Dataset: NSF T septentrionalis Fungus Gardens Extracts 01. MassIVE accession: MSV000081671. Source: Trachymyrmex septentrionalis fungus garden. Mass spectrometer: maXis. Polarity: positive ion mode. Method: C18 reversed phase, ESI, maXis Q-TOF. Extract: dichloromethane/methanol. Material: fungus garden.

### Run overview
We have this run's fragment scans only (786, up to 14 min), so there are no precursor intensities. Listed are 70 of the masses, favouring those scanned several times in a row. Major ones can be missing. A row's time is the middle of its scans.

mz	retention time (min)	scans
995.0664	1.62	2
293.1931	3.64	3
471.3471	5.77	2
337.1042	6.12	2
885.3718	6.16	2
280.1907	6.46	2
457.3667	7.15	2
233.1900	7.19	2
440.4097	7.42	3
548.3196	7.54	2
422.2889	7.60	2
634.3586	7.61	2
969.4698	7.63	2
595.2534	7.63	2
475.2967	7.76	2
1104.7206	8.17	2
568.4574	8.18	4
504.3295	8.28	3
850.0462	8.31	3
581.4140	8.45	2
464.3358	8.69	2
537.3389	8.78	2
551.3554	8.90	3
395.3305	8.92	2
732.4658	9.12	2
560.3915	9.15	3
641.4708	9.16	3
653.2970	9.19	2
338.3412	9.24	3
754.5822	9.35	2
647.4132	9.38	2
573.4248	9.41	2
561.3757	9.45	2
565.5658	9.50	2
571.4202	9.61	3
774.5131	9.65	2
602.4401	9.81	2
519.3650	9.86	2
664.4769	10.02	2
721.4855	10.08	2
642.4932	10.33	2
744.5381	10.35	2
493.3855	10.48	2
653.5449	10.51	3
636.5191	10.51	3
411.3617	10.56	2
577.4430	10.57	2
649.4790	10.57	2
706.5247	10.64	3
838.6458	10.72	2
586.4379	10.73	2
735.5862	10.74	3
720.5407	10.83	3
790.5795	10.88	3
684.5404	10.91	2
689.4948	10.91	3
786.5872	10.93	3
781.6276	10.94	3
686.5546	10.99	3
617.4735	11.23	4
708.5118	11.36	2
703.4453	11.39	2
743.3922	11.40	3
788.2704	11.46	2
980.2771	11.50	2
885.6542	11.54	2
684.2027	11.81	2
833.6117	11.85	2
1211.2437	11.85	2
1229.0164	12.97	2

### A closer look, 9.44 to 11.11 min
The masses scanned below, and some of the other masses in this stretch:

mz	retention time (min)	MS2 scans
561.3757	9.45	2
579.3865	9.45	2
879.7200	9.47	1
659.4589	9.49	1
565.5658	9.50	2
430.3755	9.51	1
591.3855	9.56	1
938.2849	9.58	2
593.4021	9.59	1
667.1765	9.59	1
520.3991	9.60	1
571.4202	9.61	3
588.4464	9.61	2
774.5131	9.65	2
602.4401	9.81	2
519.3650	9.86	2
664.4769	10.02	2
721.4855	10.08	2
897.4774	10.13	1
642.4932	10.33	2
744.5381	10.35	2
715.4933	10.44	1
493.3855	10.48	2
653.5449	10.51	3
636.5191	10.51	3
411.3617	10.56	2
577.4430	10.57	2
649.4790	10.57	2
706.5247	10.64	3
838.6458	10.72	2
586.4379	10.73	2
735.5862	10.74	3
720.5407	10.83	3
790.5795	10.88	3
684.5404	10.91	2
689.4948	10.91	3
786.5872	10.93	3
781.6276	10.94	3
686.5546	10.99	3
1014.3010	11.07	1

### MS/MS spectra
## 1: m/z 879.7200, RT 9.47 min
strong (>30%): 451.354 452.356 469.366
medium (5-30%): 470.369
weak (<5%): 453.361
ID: Best ion formula, uncertain: C58H96NaO4+. Confidence 0.88.
Peak assignments: 451.354 C29H48NaO2+

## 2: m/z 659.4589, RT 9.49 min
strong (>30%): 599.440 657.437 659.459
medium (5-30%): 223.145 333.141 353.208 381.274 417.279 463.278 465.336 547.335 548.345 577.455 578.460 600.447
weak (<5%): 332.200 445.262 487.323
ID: Likely formula C36H64N2O7 ([M+Na]+, ion C36H64N2NaO7+). Confidence 0.83. Likely class: Carboxylic acids and derivatives. This scan alone may not settle the call.
Peak assignments: 659.459 C36H64N2NaO7+ precursor; 599.440 C34H60N2NaO5+; 547.335 C28H48N2NaO7+; 333.141 C15H22N2NaO5+

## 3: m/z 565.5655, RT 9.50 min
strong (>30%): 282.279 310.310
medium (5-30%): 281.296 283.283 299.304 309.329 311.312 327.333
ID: Likely N-[2-(hexadecanoylamino)ethyl]octadecanamide, CCCCCCCCCCCCCCCCCC(=O)NCCNC(=O)CCCCCCCCCCCCCCC or a close isomer (C36H72N2O2, [M+H]+). Confidence 0.74. Likely class: Fatty Acyls. This scan alone may not settle the call.
Peak assignments: 310.310 C20H40NO+; 282.279 C18H36NO+; 281.296 C18H37N2+

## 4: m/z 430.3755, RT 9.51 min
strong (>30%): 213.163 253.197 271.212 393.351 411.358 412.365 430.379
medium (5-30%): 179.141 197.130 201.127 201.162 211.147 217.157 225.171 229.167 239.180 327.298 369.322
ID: Best ion formula, uncertain: C29H49O2+. What was isolated is the M+1 isotope of that ion.

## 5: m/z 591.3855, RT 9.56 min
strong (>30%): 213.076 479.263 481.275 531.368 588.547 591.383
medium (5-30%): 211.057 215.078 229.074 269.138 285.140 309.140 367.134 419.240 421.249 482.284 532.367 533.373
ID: Best ion formula, uncertain: C32H56NaO8+. Confidence 0.58.
Peak assignments: 591.383 C32H56NaO8+ precursor; 531.368 C32H51O6+; 481.275 C24H42NaO8+; 479.263 C24H40NaO8+; 419.240 C22H36NaO6+; 269.138 C14H21O5+; 213.076 C10H13O5+; 211.057 C8H12NaO5+

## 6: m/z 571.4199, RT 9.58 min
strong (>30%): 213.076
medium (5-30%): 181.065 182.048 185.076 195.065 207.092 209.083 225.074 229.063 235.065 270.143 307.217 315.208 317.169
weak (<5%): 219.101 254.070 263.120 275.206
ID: Best ion formula, uncertain: C32H59O8+. This scan alone may not settle the call. Confidence 0.78.
Structure candidates for C32H58O8 [M+H]+, most likely first: tris(2-ethylhexyl) 2-acetyloxypropane-1,2,3-tricarboxylate, CCCCC(CC)COC(=O)CC(CC(=O)OCC(CC)CCCC)(OC(C)=O)C(=O)OCC(CC)CCCC, p=9%; CCCCOC(=O)C(CCCC)(CCCC)C(O)(C(=O)OCCCC)C(CCCC)(C(C)=O)C(=O)OCCCC, p=3%; none of these, p=88%
Peak assignments: 219.101 C13H15O3+; 213.076 C10H13O5+; 195.065 C10H11O4+; 181.065 C13H9O+

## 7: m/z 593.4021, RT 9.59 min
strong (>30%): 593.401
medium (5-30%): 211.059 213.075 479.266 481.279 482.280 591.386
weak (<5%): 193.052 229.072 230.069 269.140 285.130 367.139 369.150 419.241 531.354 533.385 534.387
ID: Best ion formula, uncertain: C32H58NaO8+. This scan alone may not settle the call.

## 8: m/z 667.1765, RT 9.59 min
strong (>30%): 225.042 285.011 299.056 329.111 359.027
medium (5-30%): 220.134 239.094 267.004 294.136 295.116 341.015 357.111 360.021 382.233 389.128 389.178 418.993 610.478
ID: Likely siloxane background ion. This scan alone may not settle the call. Confidence 0.92.

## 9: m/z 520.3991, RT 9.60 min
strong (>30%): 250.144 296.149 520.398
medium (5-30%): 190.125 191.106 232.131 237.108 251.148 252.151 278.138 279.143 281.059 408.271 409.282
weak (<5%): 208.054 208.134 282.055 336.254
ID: Best ion formula, uncertain: C31H54NO5+. This scan alone may not settle the call. Confidence 0.77.
Peak assignments: 520.398 C31H54NO5+ precursor; 336.254 C20H34NO3+; 296.149 C15H22NO5+; 278.138 C15H20NO4+; 250.144 C14H20NO3+; 208.134 C12H18NO2+; 191.106 C12H15O2+

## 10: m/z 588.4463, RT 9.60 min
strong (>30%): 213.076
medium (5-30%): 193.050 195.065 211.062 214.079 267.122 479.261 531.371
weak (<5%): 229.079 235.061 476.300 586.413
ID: Best ion formula, uncertain: C32H62NO8+. This ion alone may not settle the call. Confidence 0.78.
Peak assignments: 267.122 C14H19O5+; 235.061 C12H11O5+; 213.076 C10H13O5+; 195.065 C10H11O4+; 193.050 C10H9O4+

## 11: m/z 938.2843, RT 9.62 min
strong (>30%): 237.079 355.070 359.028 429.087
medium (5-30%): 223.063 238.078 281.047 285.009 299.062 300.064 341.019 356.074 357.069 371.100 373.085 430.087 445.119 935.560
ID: Likely siloxane background ion. Confidence 0.95.

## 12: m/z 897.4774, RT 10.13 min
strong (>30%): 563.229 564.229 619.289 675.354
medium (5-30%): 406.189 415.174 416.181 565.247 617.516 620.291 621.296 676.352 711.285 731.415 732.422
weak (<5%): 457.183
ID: Best ion formula, uncertain: C53H69O12+. Confidence 0.57.
Structure candidates for C53H68O12 [M+H]+, most likely first: CC(C)(C)c1cc(CCC(=O)OCC(COC(=O)CCc2ccc(O)cc2)(COC(=O)CCc2ccc(O)cc2)COC(=O)CCc2cc(C(C)(C)C)c(O)c(C(C)(C)C)c2)ccc1O (in silico), p=14%; none of these, p=86%
Peak assignments: 731.415 C44H59O9+; 675.354 C40H51O9+; 619.289 C36H43O9+; 563.229 C32H35O9+; 415.174 C23H27O7+

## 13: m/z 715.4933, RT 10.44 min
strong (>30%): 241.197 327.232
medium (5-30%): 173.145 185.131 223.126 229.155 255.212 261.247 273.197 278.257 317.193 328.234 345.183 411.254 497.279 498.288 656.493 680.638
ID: Best ion formula, uncertain: C46H67O6+. This ion alone may not settle the call.

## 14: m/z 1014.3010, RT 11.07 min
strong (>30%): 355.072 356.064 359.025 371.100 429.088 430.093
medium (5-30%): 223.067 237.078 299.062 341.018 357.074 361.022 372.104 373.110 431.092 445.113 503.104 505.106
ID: Likely siloxane background ion. Confidence 0.95.

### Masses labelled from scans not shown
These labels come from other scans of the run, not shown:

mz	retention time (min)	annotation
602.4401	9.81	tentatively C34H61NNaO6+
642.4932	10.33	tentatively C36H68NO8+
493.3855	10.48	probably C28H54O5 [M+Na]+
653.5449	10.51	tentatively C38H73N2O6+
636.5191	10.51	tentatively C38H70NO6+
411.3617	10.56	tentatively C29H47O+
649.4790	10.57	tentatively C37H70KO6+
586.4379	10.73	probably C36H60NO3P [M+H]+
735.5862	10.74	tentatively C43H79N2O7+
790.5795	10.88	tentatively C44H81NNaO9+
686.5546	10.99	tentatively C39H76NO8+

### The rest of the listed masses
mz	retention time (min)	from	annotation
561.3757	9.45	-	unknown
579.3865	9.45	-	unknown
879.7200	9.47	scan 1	tentatively C58H96NaO4+
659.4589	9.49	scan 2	probably C36H64N2O7 [M+Na]+
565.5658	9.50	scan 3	likely N-[2-(hexadecanoylamino)ethyl]octadecanamide or an isomer, C36H72N2O2 [M+H]+, usually a lab contaminant
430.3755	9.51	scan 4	perhaps an isotope peak of C29H49O2+
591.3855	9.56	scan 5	tentatively C32H56NaO8+
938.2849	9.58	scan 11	probably a siloxane background ion
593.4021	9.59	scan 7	tentatively C32H58NaO8+
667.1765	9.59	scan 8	probably a siloxane background ion
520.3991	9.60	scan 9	tentatively C31H54NO5+
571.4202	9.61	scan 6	tentatively C32H59O8+
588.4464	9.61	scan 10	tentatively C32H62NO8+
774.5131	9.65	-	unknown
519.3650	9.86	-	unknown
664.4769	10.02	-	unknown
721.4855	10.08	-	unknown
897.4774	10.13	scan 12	tentatively C53H69O12+
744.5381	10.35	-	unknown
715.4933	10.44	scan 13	tentatively C46H67O6+
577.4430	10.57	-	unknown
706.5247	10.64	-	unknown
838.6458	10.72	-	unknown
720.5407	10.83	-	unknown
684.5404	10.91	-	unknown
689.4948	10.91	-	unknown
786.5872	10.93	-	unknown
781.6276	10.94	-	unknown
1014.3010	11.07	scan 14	probably a siloxane background ion